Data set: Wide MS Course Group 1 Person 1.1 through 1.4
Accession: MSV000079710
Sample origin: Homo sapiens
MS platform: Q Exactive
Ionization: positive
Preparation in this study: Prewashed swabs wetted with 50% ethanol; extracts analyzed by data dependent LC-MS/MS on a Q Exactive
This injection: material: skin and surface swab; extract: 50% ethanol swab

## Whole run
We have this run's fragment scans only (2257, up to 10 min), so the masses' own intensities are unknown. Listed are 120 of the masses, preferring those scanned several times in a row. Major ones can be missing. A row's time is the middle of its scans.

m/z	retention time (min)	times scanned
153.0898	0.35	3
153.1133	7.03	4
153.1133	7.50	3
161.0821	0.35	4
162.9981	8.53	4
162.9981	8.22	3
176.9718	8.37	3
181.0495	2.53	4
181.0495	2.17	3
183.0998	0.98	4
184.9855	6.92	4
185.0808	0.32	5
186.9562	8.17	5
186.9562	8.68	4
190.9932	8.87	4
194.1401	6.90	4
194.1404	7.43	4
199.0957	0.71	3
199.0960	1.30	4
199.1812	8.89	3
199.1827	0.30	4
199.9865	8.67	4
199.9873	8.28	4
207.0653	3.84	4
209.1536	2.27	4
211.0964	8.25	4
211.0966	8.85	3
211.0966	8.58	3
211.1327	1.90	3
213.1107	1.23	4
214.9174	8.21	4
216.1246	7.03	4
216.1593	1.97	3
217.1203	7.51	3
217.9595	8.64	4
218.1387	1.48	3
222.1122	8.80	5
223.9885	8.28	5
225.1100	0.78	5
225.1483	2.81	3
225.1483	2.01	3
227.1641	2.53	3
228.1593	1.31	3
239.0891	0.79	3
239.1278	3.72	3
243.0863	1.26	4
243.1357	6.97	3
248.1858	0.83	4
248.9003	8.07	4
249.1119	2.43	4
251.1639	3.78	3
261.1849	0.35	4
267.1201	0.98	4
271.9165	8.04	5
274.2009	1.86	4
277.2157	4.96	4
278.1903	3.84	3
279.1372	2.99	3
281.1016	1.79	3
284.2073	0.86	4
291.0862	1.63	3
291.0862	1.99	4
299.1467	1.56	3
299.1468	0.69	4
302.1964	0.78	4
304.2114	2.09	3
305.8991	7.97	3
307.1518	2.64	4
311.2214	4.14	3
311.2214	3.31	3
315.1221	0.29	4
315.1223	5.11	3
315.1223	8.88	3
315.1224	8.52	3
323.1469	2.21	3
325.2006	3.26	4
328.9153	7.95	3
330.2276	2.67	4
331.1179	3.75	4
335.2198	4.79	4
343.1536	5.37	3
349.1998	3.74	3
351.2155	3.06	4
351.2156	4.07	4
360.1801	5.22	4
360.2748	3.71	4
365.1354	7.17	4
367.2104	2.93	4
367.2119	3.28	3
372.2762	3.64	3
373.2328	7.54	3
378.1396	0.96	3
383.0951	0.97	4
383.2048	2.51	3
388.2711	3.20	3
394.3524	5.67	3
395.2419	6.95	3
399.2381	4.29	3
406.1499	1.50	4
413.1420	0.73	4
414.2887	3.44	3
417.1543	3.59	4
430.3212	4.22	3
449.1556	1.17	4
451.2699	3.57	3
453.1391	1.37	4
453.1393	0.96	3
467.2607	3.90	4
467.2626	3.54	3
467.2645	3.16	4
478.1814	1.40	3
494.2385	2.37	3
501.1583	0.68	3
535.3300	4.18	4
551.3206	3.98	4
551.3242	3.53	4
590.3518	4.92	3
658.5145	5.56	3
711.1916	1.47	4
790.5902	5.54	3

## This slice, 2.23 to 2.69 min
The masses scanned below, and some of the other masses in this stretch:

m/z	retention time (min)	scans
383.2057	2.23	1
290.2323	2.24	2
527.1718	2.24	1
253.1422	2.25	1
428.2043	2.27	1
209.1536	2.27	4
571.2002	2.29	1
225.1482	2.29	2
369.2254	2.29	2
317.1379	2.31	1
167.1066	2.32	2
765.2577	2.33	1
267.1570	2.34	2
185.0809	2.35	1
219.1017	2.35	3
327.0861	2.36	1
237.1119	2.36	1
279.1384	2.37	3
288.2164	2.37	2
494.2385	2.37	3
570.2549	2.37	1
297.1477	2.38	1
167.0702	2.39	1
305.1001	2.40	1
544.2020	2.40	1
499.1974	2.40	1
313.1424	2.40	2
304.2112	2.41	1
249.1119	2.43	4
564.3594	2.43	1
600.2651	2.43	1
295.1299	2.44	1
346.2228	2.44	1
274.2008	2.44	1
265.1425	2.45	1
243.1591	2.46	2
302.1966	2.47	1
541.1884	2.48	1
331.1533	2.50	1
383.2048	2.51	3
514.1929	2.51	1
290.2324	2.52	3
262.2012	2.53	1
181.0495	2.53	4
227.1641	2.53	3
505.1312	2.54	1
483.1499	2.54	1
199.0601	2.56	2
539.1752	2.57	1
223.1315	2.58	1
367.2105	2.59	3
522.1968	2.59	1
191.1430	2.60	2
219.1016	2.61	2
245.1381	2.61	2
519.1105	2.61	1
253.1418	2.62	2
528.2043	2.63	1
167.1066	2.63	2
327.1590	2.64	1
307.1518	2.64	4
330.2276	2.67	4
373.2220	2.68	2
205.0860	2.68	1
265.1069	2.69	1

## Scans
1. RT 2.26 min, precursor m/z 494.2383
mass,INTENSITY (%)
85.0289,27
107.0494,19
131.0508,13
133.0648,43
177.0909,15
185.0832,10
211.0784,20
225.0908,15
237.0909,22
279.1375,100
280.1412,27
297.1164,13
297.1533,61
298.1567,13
C25H36NO9+; most likely C25H32O9 as [M+NH4]+. No structure assigned.
Peak assignments: 297.1533 C12H25O8+; 237.0909 C16H13O2+; 225.0908 C15H13O2+; 185.0832 C12H11NO+•; 177.0909 C11H13O2+; 133.0648 C9H9O+; 107.0494 C7H7O+; 85.0289 C4H5O2+

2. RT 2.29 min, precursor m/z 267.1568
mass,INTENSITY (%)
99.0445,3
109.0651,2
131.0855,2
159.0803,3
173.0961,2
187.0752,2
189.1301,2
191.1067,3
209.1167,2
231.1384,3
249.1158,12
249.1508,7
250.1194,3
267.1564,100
Tentative composition C13H24NaO4+. This spectrum alone may not be enough to confirm it.

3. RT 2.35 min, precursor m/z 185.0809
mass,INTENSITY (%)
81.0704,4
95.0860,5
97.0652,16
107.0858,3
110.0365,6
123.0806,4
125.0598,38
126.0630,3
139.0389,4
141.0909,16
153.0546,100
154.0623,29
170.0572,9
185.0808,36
Ion formula C9H13O4+; adduct and structure open.
Peak assignments: 185.0808 C9H13O4+ (precursor); 154.0623 C8H10O3+•; 153.0546 C8H9O3+ loss of CH4O; 141.0909 C8H13O2+ loss of CO2; 139.0389 C7H7O3+ loss of C2H6O; 125.0598 C7H9O2+ loss of C2H4O2; 97.0652 C6H9O+ loss of C3H4O3; 95.0860 C7H11+ loss of C2H2O4

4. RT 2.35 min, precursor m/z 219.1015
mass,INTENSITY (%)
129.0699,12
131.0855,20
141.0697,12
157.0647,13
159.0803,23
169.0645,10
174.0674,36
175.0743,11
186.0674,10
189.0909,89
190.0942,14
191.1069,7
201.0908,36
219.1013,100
Ion formula C13H15O3+; adduct and structure open. Possibly formed in the source.
Peak assignments: 219.1013 C13H15O3+ (precursor); 201.0908 C13H13O2+ loss of H2O; 191.1069 C12H15O2+ loss of CO; 189.0909 C12H13O2+ loss of CH2O; 186.0674 C12H10O2+•; 174.0674 C11H10O2+•; 169.0645 C12H9O+; 159.0803 C11H11O+ loss of C2H4O2; 157.0647 C11H9O+ loss of C2H6O2; 141.0697 C11H9+ loss of C2H6O3; 131.0855 C10H11+ loss of C3H4O3; 129.0699 C10H9+ loss of C3H6O3

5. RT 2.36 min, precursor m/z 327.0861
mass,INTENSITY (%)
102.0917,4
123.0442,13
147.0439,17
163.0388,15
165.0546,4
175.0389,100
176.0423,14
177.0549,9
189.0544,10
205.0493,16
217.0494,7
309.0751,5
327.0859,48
Ion formula C18H15O6+; adduct and structure open. Class: Flavonoids.
Peak assignments: 327.0859 C18H15O6+ (precursor); 309.0751 C18H13O5+ loss of H2O; 217.0494 C12H9O4+; 205.0493 C11H9O4+; 189.0544 C11H9O3+; 177.0549 C10H9O3+; 175.0389 C10H7O3+; 165.0546 C9H9O3+; 163.0388 C9H7O3+; 147.0439 C9H7O2+; 123.0442 C7H7O2+

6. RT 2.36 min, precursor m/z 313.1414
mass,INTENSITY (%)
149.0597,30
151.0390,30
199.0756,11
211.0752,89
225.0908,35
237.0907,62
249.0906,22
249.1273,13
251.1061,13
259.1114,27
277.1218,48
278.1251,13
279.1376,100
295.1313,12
Likely metal adduct ion.

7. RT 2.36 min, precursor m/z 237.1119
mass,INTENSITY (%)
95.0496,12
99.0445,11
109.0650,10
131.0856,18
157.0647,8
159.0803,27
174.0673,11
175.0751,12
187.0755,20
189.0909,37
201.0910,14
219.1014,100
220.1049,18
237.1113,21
Ion formula C13H17O4+; adduct and structure open.
Peak assignments: 237.1113 C13H17O4+ (precursor); 219.1014 C13H15O3+ loss of H2O; 201.0910 C13H13O2+ loss of 2 H2O; 189.0909 C12H13O2+ loss of CH4O2; 187.0755 C12H11O2+; 175.0751 C11H11O2+ loss of C2H6O2; 174.0673 C11H10O2+•; 159.0803 C11H11O+ loss of C2H6O3; 157.0647 C11H9O+; 131.0856 C10H11+; 109.0650 C7H9O+; 99.0445 C5H7O2+; 95.0496 C6H7O+

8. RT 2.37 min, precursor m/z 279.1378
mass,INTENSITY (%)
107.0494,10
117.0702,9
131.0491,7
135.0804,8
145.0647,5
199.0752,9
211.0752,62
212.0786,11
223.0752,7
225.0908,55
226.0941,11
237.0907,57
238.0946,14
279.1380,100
Ion formula C19H19O2+; adduct and structure open.
Peak assignments: 279.1380 C19H19O2+ (precursor); 237.0907 C16H13O2+ loss of C3H6; 225.0908 C15H13O2+ loss of C4H6; 223.0752 C15H11O2+ loss of C4H8; 211.0752 C14H11O2+ loss of C5H8; 199.0752 C13H11O2+ loss of C6H8; 145.0647 C10H9O+; 131.0491 C9H7O+; 117.0702 C9H9+; 107.0494 C7H7O+

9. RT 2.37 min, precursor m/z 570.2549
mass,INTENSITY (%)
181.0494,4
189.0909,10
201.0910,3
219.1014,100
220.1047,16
[M+NH4]+ of C27H36O12; a weak lead is 5'-Methoxyisolariciresinol 3alpha-O-beta-glucopyranoside, COc1cc2c(cc1O)C(c1cc(OC)c(O)c(OC)c1)C(COC1OC(CO)C(O)C(O)C1O)C(CO)C2 or something close to it. Class: Lignan glycosides.
Candidates for C27H36O12 [M+NH4]+, with the chance of each: 18% 5'-Methoxyisolariciresinol 3alpha-O-beta-glucopyranoside, COc1cc2c(cc1O)C(c1cc(OC)c(O)c(OC)c1)C(COC1OC(CO)C(O)C(O)C1O)C(CO)C2; 13% Lyoniside, COc1cc(C2c3c(cc(OC)c(O)c3OC)CC(CO)C2COC2OCC(O)C(O)C2O)cc(OC)c1O; 69% other
Peak assignments: 219.1014 C13H15O3+; 189.0909 C12H13O2+; 181.0494 C9H9O4+

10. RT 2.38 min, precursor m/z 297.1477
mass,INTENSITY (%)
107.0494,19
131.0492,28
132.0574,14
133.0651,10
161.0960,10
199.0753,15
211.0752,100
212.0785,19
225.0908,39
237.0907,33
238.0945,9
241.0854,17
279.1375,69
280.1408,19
C19H21O3+; most likely C19H20O3 as [M+H]+. No structure assigned.
Candidates for C19H20O3 [M+H]+, with the chance of each: 6% Acerogenin L, O=C1CCCCc2ccc(cc2)Oc2cc(ccc2O)CC1; 4% Oc1ccc2cc1Oc1ccc(cc1)CCC(O)CCC=C2 (in silico); 90% other
Peak assignments: 279.1375 C19H19O2+ loss of H2O; 241.0854 C15H13O3+ loss of C4H8; 237.0907 C16H13O2+ loss of C3H8O; 225.0908 C15H13O2+ loss of C4H8O; 211.0752 C14H11O2+ loss of C5H10O; 199.0753 C13H11O2+ loss of C6H10O; 161.0960 C11H13O+; 133.0651 C9H9O+; 132.0574 C9H8O+•; 131.0492 C9H7O+; 107.0494 C7H7O+

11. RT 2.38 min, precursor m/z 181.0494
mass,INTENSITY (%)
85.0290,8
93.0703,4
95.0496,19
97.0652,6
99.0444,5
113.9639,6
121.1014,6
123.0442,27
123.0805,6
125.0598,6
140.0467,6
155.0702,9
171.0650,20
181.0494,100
Ion formula C9H9O4+; adduct and structure open. Possibly formed in the source.
Peak assignments: 181.0494 C9H9O4+ (precursor); 140.0467 C7H8O3+•; 125.0598 C7H9O2+ loss of C2O2; 123.0442 C7H7O2+ loss of C2H2O2; 99.0444 C5H7O2+ loss of C4H2O2; 97.0652 C6H9O+ loss of C3O3; 95.0496 C6H7O+ loss of C3H2O3; 93.0703 C7H9+ loss of C2O4; 85.0290 C4H5O2+ loss of C5H4O2

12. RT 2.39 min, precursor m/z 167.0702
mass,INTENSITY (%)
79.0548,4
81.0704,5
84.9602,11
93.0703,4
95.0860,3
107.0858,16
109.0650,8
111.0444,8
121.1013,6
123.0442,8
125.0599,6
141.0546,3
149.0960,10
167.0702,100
C9H11O3+; most likely C9H10O3 as [M+H]+. No structure assigned.
Peak assignments: 167.0702 C9H11O3+ (precursor); 141.0546 C7H9O3+ loss of C2H2; 125.0599 C7H9O2+ loss of C2H2O; 123.0442 C7H7O2+ loss of C2H4O; 111.0444 C6H7O2+ loss of C3H4O; 109.0650 C7H9O+ loss of C2H2O2; 95.0860 C7H11+ loss of C2O3; 93.0703 C7H9+ loss of C2H2O3; 81.0704 C6H9+ loss of C3H2O3; 79.0548 C6H7+ loss of C3H4O3

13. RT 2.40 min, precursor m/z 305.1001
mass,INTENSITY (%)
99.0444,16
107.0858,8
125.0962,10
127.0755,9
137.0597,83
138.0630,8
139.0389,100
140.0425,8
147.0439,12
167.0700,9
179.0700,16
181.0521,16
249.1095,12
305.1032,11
[M+H]+ of C16H16O6; a weak lead is Symplocosidin, COc1cc(C2Oc3cc(O)cc(O)c3CC2O)ccc1O or something close to it.
Candidates for C16H16O6 [M+H]+, with the chance of each: 34% Symplocosidin, COc1cc(C2Oc3cc(O)cc(O)c3CC2O)ccc1O; 19% 4'-O-Methylcatechin, COc1ccc(C2Oc3cc(O)cc(O)c3CC2O)cc1O; 3% Meciadanol, COC1Cc2c(O)cc(O)cc2OC1c1ccc(O)c(O)c1; 44% other
Peak assignments: 305.1032 C16H17O6+ (precursor); 179.0700 C10H11O3+; 167.0700 C9H11O3+; 147.0439 C9H7O2+; 139.0389 C7H7O3+; 137.0597 C8H9O2+; 127.0755 C7H11O2+; 107.0858 C8H11+; 99.0444 C5H7O2+

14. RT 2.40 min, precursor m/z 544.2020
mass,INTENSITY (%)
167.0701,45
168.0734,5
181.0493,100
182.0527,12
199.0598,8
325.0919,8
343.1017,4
C24H34NO13+; most likely C24H30O13 as [M+NH4]+. No structure assigned. Class: Tannins.
Candidates for C24H30O13 [M+NH4]+, with the chance of each: 18% COc1cc(C(=O)OCC2OC(Oc3c(OC)cc(CO)cc3OC)C(O)C(O)C2O)cc(OC)c1O (in silico); 3% COc1cc(COC2OC(COC(=O)c3cc(OC)c(O)c(OC)c3)C(O)C(O)C2O)cc(OC)c1O (in silico); 79% other
Peak assignments: 343.1017 C15H19O9+; 325.0919 C15H17O8+; 199.0598 C9H11O5+; 181.0493 C9H9O4+; 167.0701 C9H11O3+

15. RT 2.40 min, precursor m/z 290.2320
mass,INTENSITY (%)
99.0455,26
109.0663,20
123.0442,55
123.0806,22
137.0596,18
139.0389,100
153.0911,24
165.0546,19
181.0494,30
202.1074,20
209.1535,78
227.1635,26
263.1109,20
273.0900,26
Ion formula C15H32NO4+; adduct and structure open. This scan alone may not settle the call.

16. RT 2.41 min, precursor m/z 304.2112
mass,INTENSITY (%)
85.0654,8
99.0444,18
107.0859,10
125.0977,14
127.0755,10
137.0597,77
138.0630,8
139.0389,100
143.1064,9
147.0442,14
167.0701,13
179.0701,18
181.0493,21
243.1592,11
Tentative composition C15H30NO5+. This scan alone may not settle the call.
Candidates for C15H30NO5 [M]+, with the chance of each: 11% C[N+](C)(CCO)CCOC(=O)CCCCCCCC(=O)O (in silico); 89% other
Peak assignments: 243.1592 C13H23O4+ loss of C2H7NO; 167.0701 C9H11O3+; 147.0442 C9H7O2+; 143.1064 C8H15O2+; 139.0389 C7H7O3+; 137.0597 C8H9O2+; 127.0755 C7H11O2+; 107.0859 C8H11+; 99.0444 C5H7O2+; 85.0654 C5H9O+

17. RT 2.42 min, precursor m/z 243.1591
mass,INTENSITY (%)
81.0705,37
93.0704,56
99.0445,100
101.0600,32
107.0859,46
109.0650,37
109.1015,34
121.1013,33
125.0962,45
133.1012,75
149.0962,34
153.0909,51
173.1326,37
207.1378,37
C13H23O4+; most likely C13H22O4 as [M+H]+. No structure assigned.
Peak assignments: 207.1378 C13H19O2+ loss of 2 H2O; 153.0909 C9H13O2+ loss of C4H10O2; 149.0962 C10H13O+; 133.1012 C10H13+; 109.1015 C8H13+; 109.0650 C7H9O+; 107.0859 C8H11+; 101.0600 C5H9O2+; 99.0445 C5H7O2+; 93.0704 C7H9+; 81.0705 C6H9+

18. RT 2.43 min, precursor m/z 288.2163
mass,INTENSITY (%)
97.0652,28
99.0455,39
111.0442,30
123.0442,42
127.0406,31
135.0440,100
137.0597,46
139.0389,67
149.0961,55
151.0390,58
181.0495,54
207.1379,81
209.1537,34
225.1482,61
C15H30NO4+; most likely C15H26O4 as [M+NH4]+. No structure assigned. This scan alone may not settle the call.
Peak assignments: 225.1482 C13H21O3+; 209.1537 C13H21O2+; 207.1379 C13H19O2+; 149.0961 C10H13O+; 139.0389 C7H7O3+; 137.0597 C8H9O2+; 135.0440 C8H7O2+; 123.0442 C7H7O2+; 111.0442 C6H7O2+; 97.0652 C6H9O+

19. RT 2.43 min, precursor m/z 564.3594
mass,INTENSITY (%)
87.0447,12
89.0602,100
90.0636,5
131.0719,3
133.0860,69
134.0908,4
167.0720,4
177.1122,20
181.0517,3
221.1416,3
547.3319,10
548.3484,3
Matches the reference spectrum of dodecaethylene glycol. Formula C24H50O13, ion [M+NH4]+, structure C(COCCOCCOCCOCCOCCOCCO)OCCOCCOCCOCCOCCO.
Peak assignments: 547.3319 C24H51O13+ loss of NH3; 177.1122 C8H17O4+ (*CCOCCOCCOCCO); 133.0860 C6H13O3+ (*CCOCCOCCO); 89.0602 C4H9O2+ (*CCOCCO); 87.0447 C4H7O2+

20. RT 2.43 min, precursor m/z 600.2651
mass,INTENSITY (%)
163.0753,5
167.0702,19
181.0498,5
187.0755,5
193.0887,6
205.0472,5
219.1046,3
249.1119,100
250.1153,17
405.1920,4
Formula C28H38O13, ion [M+NH4]+. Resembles Lyoniresinol 9'-glucoside (COc1cc(C2c3c(cc(OC)c(O)c3OC)CC(CO)C2COC2OC(CO)C(O)C(O)C2O)cc(OC)c1O) but not peak for peak; possibly an isomer. Ambiguous: COc1cc(C2c3cc(OC)c(OC4OC(CO)C(O)C(O)C4O)c(OC)c3CC(CO)C2CO)cc(OC)c1O fits too. Class: Lignans, neolignans and related compounds > Lignan glycosides.
Peak assignments: 249.1119 C14H17O4+; 187.0755 C12H11O2+; 167.0702 C9H11O3+

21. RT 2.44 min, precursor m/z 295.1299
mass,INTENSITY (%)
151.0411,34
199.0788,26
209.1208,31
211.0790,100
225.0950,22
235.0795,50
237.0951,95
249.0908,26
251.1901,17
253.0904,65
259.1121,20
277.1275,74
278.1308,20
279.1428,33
No annotation.

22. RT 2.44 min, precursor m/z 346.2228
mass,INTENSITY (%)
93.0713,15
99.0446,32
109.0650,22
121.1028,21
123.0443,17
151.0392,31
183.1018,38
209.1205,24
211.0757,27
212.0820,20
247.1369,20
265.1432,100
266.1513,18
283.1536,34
Tentative composition C17H32NO6+. This scan alone may not settle the call.
Peak assignments: 283.1536 C15H23O5+; 266.1513 C15H22O4+•; 265.1432 C15H21O4+; 183.1018 C10H15O3+; 151.0392 C8H7O3+; 123.0443 C7H7O2+; 109.0650 C7H9O+; 99.0446 C5H7O2+

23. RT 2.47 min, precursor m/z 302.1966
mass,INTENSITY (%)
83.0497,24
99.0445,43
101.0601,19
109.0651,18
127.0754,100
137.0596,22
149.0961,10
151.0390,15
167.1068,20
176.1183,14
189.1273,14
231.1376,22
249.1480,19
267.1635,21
C15H28NO5+; most likely C15H24O5 as [M+NH4]+. No structure assigned.
Candidates for C15H24O5 [M+NH4]+, with the chance of each: 15% 14-hydroxypentadecane-2,5,8,11-tetrone, CC(=O)CCC(=O)CCC(=O)CCC(=O)CCC(C)O; 85% other
Peak assignments: 249.1480 C15H21O3+ loss of 2 H2O + NH3; 231.1376 C15H19O2+; 189.1273 C13H17O+; 167.1068 C10H15O2+; 151.0390 C8H7O3+; 149.0961 C10H13O+; 137.0596 C8H9O2+; 127.0754 C7H11O2+; 109.0651 C7H9O+; 101.0601 C5H9O2+; 99.0445 C5H7O2+; 83.0497 C5H7O+

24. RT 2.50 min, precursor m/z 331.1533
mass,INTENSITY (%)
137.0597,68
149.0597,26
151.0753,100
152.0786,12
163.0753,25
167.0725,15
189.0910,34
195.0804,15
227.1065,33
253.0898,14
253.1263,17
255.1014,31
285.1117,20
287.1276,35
Ion formula C19H23O5+; adduct and structure open.
Peak assignments: 287.1276 C17H19O4+ loss of C2H4O; 285.1117 C17H17O4+ loss of C2H6O; 255.1014 C16H15O3+ loss of C3H8O2; 227.1065 C15H15O2+; 195.0804 C14H11O+; 189.0910 C12H13O2+; 163.0753 C10H11O2+; 151.0753 C9H11O2+; 149.0597 C9H9O2+; 137.0597 C8H9O2+

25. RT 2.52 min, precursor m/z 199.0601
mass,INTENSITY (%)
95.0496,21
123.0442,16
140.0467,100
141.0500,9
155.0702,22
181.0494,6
Syringic acid, C9H10O5, [M+H]+, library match (level 2). SMILES COc1cc(C(=O)O)cc(OC)c1O A positional isomer or stereoisomer could give the same spectrum.
Peak assignments: 181.0494 C9H9O4+ loss of H2O; 155.0702 C8H11O3+ loss of CO2; 140.0467 C7H8O3+•; 123.0442 C7H7O2+ loss of C2H4O3; 95.0496 C6H7O+

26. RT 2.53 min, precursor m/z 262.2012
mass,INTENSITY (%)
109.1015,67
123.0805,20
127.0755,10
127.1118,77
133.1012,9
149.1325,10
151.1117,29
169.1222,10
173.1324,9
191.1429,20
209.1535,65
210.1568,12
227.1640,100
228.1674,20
C13H28NO4+; most likely C13H24O4 as [M+NH4]+. No structure assigned.
Candidates for C13H24O4 [M+NH4]+, with the chance of each: 11% CC(=O)CCC(O)C1(C)CCC(C(C)(C)O)O1; 89% other
Peak assignments: 227.1640 C13H23O3+ loss of H2O + NH3; 209.1535 C13H21O2+ loss of 2 H2O + NH3; 191.1429 C13H19O+; 173.1324 C13H17+; 169.1222 C10H17O2+; 151.1117 C10H15O+; 149.1325 C11H17+; 133.1012 C10H13+; 127.1118 C8H15O+; 127.0755 C7H11O2+; 109.1015 C8H13+

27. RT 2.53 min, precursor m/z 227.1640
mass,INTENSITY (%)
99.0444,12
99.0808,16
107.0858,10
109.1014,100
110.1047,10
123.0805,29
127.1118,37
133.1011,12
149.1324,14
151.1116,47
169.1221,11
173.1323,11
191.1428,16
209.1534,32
Comes out with scan 26, and together they fit one molecule, C13H24O4, as [M+NH4]+ there and [M+H-H2O]+ here. So this ion is probably C13H23O3+.
Peak assignments: 209.1534 C13H21O2+ loss of H2O; 191.1428 C13H19O+ loss of 2 H2O; 173.1323 C13H17+ loss of 3 H2O; 169.1221 C10H17O2+ loss of C3H6O; 151.1116 C10H15O+ loss of C3H8O2; 149.1324 C11H17+ loss of C2H6O3; 133.1011 C10H13+; 127.1118 C8H15O+; 109.1014 C8H13+; 107.0858 C8H11+; 99.0808 C6H11O+; 99.0444 C5H7O2+

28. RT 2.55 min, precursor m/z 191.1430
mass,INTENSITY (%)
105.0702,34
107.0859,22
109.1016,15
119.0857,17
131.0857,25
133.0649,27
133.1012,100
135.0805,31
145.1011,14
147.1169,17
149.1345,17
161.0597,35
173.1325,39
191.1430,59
Ion formula C13H19O+; adduct and structure open.
Candidates for C13H18O [M+H]+, with the chance of each: 6% 4-[(E)-but-2-enylidene]-3,5,5-trimethylcyclohex-2-en-1-one, CC=CC=C1C(C)=CC(=O)CC1(C)C; 6% 4-(6,6-dimethyl-2-bicyclo[3.1.1]hept-2-enyl)but-3-en-2-one, CC(=O)C=CC1=CCC2CC1C2(C)C; 88% other
Peak assignments: 191.1430 C13H19O+ (precursor); 173.1325 C13H17+ loss of H2O; 147.1169 C11H15+ loss of C2H4O; 145.1011 C11H13+ loss of C2H6O; 133.1012 C10H13+ loss of C3H6O; 133.0649 C9H9O+ loss of C4H10; 131.0857 C10H11+ loss of C3H8O; 119.0857 C9H11+ loss of C4H8O; 109.1016 C8H13+ loss of C5H6O; 107.0859 C8H11+ loss of C5H8O; 105.0702 C8H9+ loss of C5H10O

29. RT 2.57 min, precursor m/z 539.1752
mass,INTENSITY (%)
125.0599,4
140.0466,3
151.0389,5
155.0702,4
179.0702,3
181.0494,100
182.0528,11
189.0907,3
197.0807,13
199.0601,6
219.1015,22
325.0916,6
C25H31O13+; most likely C25H30O13 as [M+H]+. No structure assigned. Class: Tannins.
Candidates for C25H30O13 [M+H]+, with the chance of each: 9% COc1cc(C(=O)CCO)ccc1OC1OC(COC(=O)c2cc(OC)c(O)c(OC)c2)C(O)C(O)C1O (in silico); 3% COc1cc(C(=O)CCOC2OC(COC(=O)c3cc(OC)c(O)c(OC)c3)C(O)C(O)C2O)ccc1O (in silico); 88% other
Peak assignments: 325.0916 C15H17O8+; 219.1015 C13H15O3+; 199.0601 C9H11O5+; 197.0807 C10H13O4+; 181.0494 C9H9O4+; 155.0702 C8H11O3+; 151.0389 C8H7O3+

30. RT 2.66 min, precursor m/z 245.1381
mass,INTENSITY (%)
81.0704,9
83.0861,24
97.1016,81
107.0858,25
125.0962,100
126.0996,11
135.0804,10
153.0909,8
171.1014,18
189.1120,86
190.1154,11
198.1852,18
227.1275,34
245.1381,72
Ion formula C12H21O5+; adduct and structure open.
Peak assignments: 245.1381 C12H21O5+ (precursor); 227.1275 C12H19O4+ loss of H2O; 189.1120 C9H17O4+ loss of C3H4O; 171.1014 C9H15O3+ loss of C3H6O2; 153.0909 C9H13O2+ loss of C3H8O3; 107.0858 C8H11+; 97.1016 C7H13+; 83.0861 C6H11+; 81.0704 C6H9+

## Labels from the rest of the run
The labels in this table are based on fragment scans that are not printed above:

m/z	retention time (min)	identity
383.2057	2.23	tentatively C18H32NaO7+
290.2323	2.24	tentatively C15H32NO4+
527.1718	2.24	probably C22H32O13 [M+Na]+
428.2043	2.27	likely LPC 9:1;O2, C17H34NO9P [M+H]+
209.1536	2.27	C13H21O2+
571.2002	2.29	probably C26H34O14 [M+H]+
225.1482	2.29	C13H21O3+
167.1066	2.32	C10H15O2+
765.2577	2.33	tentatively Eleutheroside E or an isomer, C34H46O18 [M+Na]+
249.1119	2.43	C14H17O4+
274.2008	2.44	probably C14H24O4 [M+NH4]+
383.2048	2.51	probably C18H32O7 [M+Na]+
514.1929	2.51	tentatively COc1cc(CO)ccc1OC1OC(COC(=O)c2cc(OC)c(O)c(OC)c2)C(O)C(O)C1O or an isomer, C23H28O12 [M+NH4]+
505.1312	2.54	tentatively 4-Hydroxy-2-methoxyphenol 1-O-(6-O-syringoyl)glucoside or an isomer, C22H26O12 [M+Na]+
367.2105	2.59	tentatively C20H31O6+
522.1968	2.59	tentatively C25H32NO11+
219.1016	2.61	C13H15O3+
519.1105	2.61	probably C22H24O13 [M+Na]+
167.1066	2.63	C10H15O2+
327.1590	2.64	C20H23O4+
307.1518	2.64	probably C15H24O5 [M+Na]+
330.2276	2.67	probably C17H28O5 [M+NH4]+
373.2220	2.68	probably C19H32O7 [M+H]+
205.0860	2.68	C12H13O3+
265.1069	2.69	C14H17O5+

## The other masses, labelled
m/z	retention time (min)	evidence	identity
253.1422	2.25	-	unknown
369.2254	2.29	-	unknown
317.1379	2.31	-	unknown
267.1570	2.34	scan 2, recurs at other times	tentatively C13H24NaO4+ (perhaps background, or a peak's tail)
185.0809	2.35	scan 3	C9H13O4+
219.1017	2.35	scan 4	C13H15O3+
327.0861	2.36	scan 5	C18H15O6+
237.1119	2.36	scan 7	C13H17O4+
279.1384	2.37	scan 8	C19H19O2+
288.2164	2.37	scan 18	probably C15H26O4 [M+NH4]+
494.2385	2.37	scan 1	probably C25H32O9 [M+NH4]+
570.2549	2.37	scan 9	tentatively 5'-Methoxyisolariciresinol 3alpha-O-beta-glucopyranoside or an isomer, C27H36O12 [M+NH4]+
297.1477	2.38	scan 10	probably C19H20O3 [M+H]+
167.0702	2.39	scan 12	probably C9H10O3 [M+H]+
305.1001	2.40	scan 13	tentatively Symplocosidin or an isomer, C16H16O6 [M+H]+
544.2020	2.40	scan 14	probably C24H30O13 [M+NH4]+
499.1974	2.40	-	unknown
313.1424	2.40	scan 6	probably a metal adduct ion
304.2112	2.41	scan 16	tentatively C15H30NO5+
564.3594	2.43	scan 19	putatively dodecaethylene glycol, C24H50O13 [M+NH4]+, usually a lab contaminant
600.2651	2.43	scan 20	tentatively Lyoniresinol 9'-glucoside or an isomer, C28H38O13 [M+NH4]+
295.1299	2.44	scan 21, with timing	probably [M+K]+ of the molecule that gives 274.2008 (C14H24O4)
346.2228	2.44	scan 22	tentatively C17H32NO6+
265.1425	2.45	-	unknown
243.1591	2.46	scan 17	probably C13H22O4 [M+H]+
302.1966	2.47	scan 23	probably C15H24O5 [M+NH4]+
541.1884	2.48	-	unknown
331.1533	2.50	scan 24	C19H23O5+
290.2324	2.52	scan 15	probably C15H32NO4+
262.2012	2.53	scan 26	probably C13H24O4 [M+NH4]+
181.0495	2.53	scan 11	C9H9O4+
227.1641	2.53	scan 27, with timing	probably [M+H-H2O]+ of the molecule that gives 262.2012 (C13H24O4)
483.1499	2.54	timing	probably [M+H]+ of the molecule that gives 505.1312 (C22H26O12)
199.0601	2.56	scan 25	putatively Syringic acid, C9H10O5 [M+H]+
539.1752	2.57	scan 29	probably C25H30O13 [M+H]+
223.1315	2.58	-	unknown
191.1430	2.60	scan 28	C13H19O+
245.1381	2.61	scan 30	C12H21O5+
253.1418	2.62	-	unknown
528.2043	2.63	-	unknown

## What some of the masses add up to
- At 2.44 min, 2 masses probably come from one molecule, C14H24O4: 274.2008 [M+NH4]+ and 295.1299 [M+K]+.
- At 2.53 min, 2 masses probably come from one molecule, C13H24O4: 262.2012 [M+NH4]+ and 227.1641 [M+H-H2O]+.
- At 2.54 min, 2 masses probably come from one molecule, tentatively 4-Hydroxy-2-methoxyphenol 1-O-(6-O-syringoyl)glucoside or an isomer (C22H26O12): 505.1312 [M+Na]+ and 483.1499 [M+H]+.